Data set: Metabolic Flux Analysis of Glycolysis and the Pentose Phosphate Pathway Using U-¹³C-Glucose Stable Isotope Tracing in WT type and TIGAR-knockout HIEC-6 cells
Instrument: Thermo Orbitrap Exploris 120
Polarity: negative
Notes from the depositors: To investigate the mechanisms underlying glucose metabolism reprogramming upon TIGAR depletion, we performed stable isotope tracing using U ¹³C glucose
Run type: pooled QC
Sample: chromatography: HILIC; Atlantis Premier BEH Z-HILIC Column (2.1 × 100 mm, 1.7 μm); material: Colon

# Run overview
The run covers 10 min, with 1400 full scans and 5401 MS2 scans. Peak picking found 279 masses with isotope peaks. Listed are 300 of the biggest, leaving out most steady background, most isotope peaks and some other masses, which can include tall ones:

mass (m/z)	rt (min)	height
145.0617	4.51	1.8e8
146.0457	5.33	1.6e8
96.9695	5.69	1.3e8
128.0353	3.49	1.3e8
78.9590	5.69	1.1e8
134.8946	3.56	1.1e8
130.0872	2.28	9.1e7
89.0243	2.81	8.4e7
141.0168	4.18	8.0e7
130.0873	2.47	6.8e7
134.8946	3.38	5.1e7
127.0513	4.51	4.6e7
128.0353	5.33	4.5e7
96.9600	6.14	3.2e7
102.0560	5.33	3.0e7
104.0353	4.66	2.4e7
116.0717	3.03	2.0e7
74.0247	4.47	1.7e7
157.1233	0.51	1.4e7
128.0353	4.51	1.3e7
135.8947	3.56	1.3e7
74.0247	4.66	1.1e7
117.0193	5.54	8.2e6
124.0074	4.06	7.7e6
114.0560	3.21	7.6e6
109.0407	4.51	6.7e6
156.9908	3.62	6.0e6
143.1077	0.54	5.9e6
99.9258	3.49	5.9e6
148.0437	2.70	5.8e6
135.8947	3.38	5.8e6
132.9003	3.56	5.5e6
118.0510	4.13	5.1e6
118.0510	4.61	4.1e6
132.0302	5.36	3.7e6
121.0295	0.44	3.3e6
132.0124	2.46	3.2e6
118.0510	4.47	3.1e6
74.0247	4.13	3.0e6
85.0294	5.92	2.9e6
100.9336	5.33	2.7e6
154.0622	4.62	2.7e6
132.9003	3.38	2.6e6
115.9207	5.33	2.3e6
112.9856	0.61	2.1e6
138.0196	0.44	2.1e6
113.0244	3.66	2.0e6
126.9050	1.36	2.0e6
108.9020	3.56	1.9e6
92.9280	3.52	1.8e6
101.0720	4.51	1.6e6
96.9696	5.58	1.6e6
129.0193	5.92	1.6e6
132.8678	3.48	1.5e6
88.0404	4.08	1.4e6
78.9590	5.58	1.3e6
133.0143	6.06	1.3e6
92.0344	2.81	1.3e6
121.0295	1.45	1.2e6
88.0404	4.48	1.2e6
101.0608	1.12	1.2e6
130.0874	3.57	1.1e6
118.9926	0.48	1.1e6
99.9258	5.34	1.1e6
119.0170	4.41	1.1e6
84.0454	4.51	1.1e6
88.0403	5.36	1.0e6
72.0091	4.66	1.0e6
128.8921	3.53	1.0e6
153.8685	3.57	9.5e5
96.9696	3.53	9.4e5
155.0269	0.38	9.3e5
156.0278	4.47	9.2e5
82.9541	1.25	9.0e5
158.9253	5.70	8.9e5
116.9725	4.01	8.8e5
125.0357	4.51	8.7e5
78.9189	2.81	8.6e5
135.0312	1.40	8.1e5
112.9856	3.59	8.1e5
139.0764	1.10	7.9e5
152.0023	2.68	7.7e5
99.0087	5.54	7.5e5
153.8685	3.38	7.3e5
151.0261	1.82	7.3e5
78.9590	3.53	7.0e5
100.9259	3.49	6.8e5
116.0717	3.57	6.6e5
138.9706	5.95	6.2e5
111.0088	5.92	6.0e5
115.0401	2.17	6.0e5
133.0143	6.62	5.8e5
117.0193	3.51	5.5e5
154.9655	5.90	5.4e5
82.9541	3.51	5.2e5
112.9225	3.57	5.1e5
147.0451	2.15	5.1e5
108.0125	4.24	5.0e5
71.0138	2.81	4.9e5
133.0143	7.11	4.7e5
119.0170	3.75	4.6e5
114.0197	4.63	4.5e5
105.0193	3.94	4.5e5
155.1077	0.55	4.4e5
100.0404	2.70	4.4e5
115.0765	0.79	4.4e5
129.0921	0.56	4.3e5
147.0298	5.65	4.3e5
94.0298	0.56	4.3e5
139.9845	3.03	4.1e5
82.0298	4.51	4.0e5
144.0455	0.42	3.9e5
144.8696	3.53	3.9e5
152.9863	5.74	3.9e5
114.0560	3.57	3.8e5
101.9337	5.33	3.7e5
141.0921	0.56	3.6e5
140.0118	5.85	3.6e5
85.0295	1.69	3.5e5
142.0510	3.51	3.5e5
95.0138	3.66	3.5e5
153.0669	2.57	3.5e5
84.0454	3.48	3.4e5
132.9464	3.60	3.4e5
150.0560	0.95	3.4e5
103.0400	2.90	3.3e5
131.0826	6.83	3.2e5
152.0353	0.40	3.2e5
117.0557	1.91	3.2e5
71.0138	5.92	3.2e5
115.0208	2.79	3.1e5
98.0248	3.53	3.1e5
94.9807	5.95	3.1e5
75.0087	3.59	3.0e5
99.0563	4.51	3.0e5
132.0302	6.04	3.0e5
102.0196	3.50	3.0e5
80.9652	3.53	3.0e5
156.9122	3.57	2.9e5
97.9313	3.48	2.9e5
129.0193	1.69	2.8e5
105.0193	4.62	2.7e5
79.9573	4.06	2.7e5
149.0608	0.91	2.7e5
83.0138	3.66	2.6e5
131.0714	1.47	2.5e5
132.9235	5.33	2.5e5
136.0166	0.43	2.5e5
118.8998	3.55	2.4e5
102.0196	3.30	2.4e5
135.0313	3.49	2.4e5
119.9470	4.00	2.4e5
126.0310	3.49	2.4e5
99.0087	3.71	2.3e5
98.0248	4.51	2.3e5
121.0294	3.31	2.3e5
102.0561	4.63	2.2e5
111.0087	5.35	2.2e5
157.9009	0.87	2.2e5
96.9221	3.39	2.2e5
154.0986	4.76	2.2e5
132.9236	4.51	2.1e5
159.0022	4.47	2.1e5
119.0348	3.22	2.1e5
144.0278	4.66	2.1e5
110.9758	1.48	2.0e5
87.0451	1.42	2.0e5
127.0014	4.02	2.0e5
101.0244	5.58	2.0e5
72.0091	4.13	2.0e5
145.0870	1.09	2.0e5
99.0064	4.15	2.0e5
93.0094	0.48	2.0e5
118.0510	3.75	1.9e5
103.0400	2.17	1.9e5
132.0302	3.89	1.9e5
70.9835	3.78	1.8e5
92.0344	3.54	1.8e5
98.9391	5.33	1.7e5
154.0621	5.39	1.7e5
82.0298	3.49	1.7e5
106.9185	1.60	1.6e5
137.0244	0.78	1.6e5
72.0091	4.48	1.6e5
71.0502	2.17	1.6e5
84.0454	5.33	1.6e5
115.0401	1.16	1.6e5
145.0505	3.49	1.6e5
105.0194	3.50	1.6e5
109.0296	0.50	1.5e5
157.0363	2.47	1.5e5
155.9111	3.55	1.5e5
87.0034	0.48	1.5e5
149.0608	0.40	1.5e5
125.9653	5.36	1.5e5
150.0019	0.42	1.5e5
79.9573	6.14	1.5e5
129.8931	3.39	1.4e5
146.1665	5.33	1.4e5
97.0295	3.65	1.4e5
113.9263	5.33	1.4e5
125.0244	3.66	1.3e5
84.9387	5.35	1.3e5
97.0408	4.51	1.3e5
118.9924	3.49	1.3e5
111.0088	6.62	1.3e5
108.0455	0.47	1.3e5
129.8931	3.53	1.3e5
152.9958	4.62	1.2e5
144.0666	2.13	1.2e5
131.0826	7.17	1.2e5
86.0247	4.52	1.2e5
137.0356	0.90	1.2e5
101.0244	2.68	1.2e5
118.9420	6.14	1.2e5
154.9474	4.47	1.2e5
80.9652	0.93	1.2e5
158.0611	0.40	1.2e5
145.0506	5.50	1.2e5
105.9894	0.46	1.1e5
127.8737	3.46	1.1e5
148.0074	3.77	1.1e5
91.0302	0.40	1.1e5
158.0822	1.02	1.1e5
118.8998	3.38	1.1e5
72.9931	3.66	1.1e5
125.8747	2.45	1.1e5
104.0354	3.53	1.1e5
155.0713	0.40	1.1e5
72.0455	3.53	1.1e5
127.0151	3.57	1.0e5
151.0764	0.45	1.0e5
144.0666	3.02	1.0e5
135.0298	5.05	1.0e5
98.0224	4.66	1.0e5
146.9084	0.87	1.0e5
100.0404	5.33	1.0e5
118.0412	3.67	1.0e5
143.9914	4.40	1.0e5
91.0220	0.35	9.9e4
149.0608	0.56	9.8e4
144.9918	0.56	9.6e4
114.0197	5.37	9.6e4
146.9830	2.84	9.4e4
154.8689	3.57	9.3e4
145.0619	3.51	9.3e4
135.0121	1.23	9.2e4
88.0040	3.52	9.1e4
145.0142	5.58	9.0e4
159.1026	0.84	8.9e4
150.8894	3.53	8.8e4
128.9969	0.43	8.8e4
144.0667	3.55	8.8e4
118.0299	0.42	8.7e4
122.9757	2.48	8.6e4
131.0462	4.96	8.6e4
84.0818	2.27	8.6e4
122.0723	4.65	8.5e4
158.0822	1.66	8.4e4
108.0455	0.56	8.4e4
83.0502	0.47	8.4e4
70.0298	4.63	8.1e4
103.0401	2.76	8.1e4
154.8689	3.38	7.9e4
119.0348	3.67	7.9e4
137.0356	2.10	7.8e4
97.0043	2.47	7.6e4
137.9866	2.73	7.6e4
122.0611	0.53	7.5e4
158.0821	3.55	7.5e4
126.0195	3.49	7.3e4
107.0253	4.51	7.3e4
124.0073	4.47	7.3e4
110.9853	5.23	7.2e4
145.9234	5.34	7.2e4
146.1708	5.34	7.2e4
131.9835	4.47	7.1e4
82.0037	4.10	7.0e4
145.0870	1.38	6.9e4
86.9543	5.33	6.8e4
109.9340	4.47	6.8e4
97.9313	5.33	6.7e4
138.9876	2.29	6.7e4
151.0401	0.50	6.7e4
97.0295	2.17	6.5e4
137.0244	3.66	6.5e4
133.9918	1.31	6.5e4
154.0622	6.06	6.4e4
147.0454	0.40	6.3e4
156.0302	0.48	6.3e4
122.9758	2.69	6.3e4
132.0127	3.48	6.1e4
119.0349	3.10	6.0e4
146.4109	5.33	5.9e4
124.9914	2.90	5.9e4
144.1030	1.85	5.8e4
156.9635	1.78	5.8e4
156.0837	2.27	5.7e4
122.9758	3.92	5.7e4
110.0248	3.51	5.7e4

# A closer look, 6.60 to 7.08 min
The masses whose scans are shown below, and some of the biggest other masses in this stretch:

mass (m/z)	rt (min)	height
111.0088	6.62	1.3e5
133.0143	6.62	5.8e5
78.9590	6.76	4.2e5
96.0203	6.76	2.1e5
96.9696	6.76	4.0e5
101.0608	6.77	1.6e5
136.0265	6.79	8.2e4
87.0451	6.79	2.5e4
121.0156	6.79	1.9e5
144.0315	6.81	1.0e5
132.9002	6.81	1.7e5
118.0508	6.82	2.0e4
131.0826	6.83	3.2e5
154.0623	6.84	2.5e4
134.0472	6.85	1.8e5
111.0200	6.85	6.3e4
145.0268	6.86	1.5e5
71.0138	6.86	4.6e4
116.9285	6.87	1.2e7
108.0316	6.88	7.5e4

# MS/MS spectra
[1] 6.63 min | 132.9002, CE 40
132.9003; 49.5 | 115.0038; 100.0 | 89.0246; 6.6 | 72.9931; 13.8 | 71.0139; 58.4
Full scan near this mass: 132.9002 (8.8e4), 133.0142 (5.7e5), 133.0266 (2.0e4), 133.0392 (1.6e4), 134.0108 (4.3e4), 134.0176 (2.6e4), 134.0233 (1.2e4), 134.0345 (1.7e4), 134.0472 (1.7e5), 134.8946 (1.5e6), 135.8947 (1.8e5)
Not annotated. The spectrum may be mixed.

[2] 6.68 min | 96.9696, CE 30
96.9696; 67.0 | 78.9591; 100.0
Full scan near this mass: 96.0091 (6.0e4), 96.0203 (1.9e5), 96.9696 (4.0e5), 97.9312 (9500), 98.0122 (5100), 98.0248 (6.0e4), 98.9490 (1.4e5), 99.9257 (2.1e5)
Ion formula H2O4P-; adduct and structure open. Possibly formed in the source. Confidence 0.95.
Assigned peaks:
78.9591 O3P- loss of H2O
96.9696 precursor

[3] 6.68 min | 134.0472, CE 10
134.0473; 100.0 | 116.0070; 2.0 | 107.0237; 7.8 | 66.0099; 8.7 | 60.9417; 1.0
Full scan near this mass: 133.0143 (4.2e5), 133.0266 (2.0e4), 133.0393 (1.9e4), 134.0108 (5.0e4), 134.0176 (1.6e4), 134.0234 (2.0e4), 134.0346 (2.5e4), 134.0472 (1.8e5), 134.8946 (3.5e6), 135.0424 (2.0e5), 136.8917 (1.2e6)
Ion formula C5H4N5-; adduct and structure open. Confidence 1.00.

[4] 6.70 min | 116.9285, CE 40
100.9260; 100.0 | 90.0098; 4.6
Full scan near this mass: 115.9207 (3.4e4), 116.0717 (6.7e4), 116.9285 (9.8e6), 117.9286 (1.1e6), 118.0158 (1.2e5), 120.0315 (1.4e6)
Likely inorganic or metal-containing ion. A better scan would help confirm this. Confidence 0.77.

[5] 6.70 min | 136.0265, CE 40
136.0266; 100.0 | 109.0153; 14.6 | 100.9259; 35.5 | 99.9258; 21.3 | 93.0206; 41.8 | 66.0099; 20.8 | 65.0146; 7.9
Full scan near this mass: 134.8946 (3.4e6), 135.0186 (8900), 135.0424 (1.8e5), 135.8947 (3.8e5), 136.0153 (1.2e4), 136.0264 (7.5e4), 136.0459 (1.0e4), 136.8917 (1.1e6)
Ion C4H2N5O-, likely [M-H]- of C4H3N5O; structure open. Confidence 0.99.
Assigned peaks:
65.0146 C3HN2- loss of CHN3O
136.0266 precursor

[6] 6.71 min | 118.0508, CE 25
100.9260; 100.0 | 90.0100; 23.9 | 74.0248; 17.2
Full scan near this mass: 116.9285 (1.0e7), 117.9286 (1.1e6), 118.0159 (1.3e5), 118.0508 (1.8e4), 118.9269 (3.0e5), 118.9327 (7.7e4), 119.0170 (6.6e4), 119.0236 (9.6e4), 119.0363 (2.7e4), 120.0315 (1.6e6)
Ion formula C4H8NO3-; adduct and structure open. The spectrum may be mixed.

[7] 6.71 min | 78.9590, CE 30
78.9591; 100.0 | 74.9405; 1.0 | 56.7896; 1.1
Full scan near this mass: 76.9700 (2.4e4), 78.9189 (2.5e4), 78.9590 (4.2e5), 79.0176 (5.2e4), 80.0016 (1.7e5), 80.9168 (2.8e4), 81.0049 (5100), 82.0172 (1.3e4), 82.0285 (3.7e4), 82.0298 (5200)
Ion formula O3P-; adduct and structure open. Possibly formed in the source.

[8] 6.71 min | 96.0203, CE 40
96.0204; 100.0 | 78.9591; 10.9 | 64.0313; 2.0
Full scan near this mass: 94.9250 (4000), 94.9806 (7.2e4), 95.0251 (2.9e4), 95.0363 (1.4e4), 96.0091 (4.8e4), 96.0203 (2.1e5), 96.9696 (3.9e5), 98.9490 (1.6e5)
Ion formula C3H2N3O-; adduct and structure open. A better scan would help confirm this.

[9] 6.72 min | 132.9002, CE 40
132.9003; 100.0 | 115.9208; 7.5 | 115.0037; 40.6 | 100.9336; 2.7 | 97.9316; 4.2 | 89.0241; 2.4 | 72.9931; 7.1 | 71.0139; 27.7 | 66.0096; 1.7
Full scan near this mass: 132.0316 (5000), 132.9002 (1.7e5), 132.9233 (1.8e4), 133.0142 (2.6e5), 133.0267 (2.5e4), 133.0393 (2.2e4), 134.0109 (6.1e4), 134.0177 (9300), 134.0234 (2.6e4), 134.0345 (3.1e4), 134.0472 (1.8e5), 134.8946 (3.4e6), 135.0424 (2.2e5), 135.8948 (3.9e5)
Unknown. The spectrum may be mixed.

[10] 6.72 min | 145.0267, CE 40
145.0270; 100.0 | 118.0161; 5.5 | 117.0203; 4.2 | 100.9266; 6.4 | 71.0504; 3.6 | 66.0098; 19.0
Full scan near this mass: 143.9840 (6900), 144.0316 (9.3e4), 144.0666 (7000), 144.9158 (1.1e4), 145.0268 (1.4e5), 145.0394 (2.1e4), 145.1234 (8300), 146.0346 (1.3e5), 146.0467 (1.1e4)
Ion C5HN6-, likely [M-H]- of C5H2N6; structure open.

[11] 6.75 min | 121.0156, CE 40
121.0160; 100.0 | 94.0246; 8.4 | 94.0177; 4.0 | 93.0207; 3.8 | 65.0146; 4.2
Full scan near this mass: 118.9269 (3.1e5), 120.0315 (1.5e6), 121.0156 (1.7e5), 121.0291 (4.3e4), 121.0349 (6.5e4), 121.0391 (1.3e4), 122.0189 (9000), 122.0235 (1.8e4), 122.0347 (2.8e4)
Ion formula probably C4HN4O-.

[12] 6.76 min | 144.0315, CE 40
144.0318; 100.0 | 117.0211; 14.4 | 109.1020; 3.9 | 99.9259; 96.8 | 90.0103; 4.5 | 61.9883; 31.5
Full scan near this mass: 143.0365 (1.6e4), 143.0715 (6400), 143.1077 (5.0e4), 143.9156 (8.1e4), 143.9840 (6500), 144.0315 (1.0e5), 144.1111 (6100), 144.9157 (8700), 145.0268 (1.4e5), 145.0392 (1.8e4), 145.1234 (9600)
Ion formula probably C6H2N5-.

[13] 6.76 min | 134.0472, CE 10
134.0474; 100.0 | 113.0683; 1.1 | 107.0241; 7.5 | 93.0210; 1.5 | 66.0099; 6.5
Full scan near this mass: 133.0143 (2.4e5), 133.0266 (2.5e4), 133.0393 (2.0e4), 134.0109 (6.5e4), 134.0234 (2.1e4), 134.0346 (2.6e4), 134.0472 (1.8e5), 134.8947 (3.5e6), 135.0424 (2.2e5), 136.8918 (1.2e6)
Ion formula C5H4N5-; adduct and structure open. Confidence 1.00.

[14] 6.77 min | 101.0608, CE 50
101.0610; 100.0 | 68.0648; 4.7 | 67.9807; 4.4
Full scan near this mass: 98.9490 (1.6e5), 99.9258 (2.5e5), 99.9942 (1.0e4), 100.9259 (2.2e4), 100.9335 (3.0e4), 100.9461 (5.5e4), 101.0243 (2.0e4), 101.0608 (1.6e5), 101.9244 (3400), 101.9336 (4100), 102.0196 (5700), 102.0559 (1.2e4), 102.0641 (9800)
Ion formula C5H9O2-; adduct and structure open. A better scan would help confirm this.

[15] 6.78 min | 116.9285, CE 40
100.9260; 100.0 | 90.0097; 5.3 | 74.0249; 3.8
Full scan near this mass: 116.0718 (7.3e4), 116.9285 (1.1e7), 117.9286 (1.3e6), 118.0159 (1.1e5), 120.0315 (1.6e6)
Likely inorganic or metal-containing ion. Confidence 0.80.

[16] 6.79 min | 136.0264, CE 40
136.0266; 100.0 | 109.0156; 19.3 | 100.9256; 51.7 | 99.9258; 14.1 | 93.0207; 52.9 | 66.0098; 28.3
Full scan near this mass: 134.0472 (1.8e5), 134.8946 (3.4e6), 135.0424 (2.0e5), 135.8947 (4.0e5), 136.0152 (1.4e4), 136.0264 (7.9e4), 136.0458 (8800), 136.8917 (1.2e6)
Ion C4H2N5O-, likely [M-H]- of C4H3N5O; structure open. Confidence 0.99.

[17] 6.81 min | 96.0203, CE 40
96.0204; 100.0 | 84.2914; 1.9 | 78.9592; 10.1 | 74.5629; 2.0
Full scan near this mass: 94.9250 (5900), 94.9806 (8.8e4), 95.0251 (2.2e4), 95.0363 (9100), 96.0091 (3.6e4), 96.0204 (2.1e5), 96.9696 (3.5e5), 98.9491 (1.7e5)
Ion formula C3H2N3O-; adduct and structure open. A better scan would help confirm this.

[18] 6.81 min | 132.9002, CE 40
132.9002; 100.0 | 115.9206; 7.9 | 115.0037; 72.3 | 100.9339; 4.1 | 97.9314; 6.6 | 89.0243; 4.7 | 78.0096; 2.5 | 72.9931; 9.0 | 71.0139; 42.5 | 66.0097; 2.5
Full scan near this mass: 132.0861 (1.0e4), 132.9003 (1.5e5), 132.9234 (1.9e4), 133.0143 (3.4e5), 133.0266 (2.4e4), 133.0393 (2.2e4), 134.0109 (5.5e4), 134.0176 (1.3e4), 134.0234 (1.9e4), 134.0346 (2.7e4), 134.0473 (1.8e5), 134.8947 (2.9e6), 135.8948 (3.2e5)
Unassigned. The spectrum may be mixed.

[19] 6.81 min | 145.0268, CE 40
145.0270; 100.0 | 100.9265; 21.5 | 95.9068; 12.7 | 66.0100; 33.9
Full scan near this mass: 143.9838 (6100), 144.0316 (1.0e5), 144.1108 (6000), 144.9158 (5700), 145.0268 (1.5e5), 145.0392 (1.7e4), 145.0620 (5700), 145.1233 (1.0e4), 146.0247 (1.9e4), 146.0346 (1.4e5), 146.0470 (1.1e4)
Ion formula C5HN6-; adduct and structure open. A better scan would help confirm this.

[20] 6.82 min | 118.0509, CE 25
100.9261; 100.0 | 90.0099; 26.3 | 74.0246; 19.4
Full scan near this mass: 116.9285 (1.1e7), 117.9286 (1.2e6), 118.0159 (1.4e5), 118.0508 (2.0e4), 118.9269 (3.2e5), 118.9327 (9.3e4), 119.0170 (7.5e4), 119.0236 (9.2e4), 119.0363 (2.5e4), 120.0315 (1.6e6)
Ion formula C4H8NO3-; adduct and structure open. The spectrum may be mixed.

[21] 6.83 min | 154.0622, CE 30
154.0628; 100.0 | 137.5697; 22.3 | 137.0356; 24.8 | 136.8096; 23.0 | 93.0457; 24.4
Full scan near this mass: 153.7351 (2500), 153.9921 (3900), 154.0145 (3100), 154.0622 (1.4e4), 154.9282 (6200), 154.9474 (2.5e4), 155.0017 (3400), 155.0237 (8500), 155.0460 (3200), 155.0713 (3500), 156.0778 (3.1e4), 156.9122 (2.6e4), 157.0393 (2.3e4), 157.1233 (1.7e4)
Ion formula C6H8N3O2-; adduct and structure open. Confidence 1.00. Likely class: Carboxylic acids and derivatives.
Assigned peaks:
93.0457 C5H5N2- loss of CH3NO2
137.0356 C6H5N2O2- loss of NH3
154.0628 precursor

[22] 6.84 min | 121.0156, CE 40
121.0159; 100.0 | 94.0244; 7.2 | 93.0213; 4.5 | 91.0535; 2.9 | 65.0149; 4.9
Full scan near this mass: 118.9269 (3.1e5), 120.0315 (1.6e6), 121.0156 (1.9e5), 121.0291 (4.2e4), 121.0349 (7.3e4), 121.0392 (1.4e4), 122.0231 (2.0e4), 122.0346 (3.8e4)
Ion formula probably C4HN4O-.

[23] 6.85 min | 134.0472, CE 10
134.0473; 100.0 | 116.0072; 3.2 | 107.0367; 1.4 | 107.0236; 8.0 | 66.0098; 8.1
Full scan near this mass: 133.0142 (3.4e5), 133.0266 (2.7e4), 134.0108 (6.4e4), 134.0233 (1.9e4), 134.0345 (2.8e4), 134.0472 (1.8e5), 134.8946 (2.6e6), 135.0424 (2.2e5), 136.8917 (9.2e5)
Ion formula C5H4N5-; adduct and structure open. Confidence 1.00.
Assigned peaks:
107.0367 C4H3N4- loss of HCN
134.0473 precursor

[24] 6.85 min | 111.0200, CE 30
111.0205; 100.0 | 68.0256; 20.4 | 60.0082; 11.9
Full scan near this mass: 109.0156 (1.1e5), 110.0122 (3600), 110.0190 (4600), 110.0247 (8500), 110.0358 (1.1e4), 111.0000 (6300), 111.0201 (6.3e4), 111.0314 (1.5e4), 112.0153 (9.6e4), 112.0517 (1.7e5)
Ion formula C4H3N2O2-; adduct and structure open. A better scan would help confirm this.

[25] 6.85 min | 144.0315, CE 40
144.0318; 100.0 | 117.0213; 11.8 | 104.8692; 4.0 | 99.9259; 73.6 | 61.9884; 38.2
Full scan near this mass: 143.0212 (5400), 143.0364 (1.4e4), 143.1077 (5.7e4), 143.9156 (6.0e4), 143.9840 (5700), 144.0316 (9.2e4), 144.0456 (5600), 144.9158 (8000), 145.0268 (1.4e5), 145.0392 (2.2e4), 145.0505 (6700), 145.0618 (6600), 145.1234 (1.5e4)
Ion formula probably C6H2N5-.

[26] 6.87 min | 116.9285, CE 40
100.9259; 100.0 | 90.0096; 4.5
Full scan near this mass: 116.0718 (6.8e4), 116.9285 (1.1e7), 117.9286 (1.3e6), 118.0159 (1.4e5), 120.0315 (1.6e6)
Likely inorganic or metal-containing ion. Confidence 0.80.

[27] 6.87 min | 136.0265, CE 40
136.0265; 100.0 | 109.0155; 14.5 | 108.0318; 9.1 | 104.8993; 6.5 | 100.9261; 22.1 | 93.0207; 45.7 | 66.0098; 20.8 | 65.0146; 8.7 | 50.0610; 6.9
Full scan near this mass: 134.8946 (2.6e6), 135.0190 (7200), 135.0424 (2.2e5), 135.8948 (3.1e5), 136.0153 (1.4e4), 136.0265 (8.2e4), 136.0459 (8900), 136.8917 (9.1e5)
Ion C4H2N5O-, likely [M-H]- of C4H3N5O; structure open. Confidence 0.94.
Assigned peaks:
65.0146 C3HN2- loss of CHN3O
136.0265 precursor

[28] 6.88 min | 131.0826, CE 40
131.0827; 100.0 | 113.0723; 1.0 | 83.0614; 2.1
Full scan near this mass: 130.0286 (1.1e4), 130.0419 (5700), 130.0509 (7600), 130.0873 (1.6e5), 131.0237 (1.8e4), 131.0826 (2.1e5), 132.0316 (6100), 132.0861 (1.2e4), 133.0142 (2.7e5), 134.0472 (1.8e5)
Likely Ornithine, NCCCC(N)C(=O)O (C5H12N2O2, [M-H]-). Confidence 0.80. Likely class: Carboxylic acids and derivatives.
Chance of each structure for C5H12N2O2 [M-H]-:
80% Ornithine, NCCCC(N)C(=O)O
20% not listed
Assigned peaks:
83.0614 C4H7N2- loss of CH4O2
113.0723 C5H9N2O- loss of H2O
131.0827 precursor

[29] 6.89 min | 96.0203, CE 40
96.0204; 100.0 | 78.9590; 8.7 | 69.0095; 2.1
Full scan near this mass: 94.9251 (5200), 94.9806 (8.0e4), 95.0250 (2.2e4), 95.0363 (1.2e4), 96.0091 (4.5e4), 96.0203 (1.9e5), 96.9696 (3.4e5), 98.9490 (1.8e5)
Ion C3H2N3O-, likely [M-H]- of C3H3N3O; structure open.

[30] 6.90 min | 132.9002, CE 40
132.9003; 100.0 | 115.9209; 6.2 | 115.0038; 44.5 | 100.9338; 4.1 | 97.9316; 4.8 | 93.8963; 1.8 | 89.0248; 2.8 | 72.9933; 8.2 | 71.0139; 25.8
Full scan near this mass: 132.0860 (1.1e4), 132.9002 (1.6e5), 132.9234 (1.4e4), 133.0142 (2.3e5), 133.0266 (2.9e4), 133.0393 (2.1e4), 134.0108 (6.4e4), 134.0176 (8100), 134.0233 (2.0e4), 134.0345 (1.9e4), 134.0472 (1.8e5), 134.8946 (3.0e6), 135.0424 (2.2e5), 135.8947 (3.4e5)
Unassigned. The spectrum may be mixed.

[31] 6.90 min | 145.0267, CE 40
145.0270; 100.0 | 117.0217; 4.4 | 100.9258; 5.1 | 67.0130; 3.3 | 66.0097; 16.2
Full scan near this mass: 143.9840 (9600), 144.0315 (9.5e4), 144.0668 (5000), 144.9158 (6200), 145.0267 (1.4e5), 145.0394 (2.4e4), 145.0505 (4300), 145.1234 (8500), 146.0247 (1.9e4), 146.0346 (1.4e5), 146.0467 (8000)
Ion formula probably C5HN6-.

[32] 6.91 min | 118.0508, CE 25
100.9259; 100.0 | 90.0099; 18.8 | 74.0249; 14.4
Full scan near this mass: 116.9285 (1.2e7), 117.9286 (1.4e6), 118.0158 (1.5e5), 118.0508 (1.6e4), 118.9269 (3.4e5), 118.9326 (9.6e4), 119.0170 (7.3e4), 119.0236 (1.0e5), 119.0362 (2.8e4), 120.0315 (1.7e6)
Ion formula C4H8NO3-; adduct and structure open. The spectrum may be mixed.

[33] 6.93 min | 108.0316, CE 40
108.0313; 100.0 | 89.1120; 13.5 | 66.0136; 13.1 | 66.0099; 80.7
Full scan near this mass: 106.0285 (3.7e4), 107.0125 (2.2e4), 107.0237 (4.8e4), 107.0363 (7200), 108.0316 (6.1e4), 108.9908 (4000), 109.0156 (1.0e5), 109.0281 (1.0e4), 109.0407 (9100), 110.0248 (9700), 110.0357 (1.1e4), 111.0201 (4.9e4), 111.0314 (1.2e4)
Ion C3H2N5-, likely [M-H]- of C3H3N5; structure open. Confidence 0.98.
Chance of each structure for C3H3N5 [M-H]-:
32% 1,2-dicyanoguanidine, N#CN=C(N)NC#N
11% 2,4,6,7-tetrazabicyclo[3.1.1]hepta-1,4-dien-3-imine, N=c1nc2[nH]c(n1)[nH]2
57% not listed

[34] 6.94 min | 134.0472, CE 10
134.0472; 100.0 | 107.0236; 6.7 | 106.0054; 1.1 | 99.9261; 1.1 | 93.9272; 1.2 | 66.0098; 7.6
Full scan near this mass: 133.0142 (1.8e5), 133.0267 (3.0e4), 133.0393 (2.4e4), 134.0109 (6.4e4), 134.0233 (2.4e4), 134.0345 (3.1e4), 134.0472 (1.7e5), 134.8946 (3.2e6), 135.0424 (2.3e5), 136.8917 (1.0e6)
Ion formula C5H4N5-; adduct and structure open. Confidence 0.99.

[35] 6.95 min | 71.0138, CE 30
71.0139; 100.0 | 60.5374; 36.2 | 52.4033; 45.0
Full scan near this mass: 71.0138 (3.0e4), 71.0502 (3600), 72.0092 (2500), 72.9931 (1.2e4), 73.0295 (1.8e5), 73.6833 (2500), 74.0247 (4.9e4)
Ion formula C3H3O2-; adduct and structure open. Possibly formed in the source.

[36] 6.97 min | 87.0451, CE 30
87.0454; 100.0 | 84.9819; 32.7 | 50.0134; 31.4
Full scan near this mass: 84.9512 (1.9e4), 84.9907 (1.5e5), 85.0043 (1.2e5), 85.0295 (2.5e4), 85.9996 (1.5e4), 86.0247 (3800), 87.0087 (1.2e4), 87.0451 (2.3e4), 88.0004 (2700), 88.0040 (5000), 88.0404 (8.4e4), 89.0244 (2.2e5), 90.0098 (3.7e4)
Ion formula probably C4H7O2-. Possibly formed in the source.

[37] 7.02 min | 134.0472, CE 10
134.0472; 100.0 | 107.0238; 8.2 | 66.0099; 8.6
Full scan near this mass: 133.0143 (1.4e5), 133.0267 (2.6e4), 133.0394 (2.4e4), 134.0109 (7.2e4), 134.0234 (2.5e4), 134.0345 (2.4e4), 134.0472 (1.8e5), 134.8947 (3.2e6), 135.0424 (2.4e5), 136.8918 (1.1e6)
Ion formula C5H4N5-; adduct and structure open. Confidence 1.00.

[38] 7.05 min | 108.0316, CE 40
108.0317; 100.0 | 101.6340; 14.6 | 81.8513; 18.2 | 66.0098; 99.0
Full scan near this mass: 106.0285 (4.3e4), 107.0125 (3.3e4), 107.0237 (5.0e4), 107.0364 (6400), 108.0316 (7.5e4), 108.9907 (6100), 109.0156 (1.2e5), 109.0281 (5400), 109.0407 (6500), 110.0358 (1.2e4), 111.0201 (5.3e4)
Ion C3H2N5-, likely [M-H]- of C3H3N5; structure open. A better scan would help confirm this. Confidence 0.92.
Chance of each structure for C3H3N5 [M-H]-:
45% 1,2-dicyanoguanidine, N#CN=C(N)NC#N
10% 2,4,6,7-tetrazabicyclo[3.1.1]hepta-1,4-dien-3-imine, N=c1nc2[nH]c(n1)[nH]2
45% not listed

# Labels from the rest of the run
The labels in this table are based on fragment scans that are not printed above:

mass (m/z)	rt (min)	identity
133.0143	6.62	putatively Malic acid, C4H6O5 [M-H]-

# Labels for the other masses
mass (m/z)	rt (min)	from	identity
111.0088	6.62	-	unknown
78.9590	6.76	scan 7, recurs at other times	probably O3P- (perhaps background, or a peak's tail)
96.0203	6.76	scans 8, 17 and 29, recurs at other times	probably C3H3N3O [M-H]- (perhaps background, or a peak's tail)
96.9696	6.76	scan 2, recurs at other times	probably H2O4P- (perhaps background, or a peak's tail)
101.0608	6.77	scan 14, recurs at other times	probably C5H9O2- (perhaps background, or a peak's tail)
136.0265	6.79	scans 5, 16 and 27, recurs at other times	probably C4H3N5O [M-H]- (perhaps background, or a peak's tail)
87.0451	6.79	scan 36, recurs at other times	tentatively C4H7O2- (perhaps background, or a peak's tail)
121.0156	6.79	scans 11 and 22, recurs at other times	tentatively C4HN4O- (perhaps background, or a peak's tail)
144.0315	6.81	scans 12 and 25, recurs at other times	tentatively C6H2N5- (perhaps background, or a peak's tail)
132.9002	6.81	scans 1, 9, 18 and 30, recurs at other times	unknown (perhaps background, or a peak's tail)
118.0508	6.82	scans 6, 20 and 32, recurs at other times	probably C4H8NO3- (the spectrum may be mixed) (perhaps background, or a peak's tail)
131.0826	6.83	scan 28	likely Ornithine, C5H12N2O2 [M-H]-
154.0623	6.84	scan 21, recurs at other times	C6H8N3O2- (perhaps background, or a peak's tail)
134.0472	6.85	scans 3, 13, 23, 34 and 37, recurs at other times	C5H4N5- (perhaps background, or a peak's tail)
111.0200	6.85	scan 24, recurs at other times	probably C4H3N2O2- (perhaps background, or a peak's tail)
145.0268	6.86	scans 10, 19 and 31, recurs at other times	probably C5H2N6 [M-H]- (perhaps background, or a peak's tail)
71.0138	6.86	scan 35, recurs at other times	probably C3H3O2- (perhaps background, or a peak's tail)
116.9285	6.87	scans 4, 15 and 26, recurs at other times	probably an inorganic or metal-containing ion (perhaps background, or a peak's tail)
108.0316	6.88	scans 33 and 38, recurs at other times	probably C3H3N5 [M-H]- (perhaps background, or a peak's tail)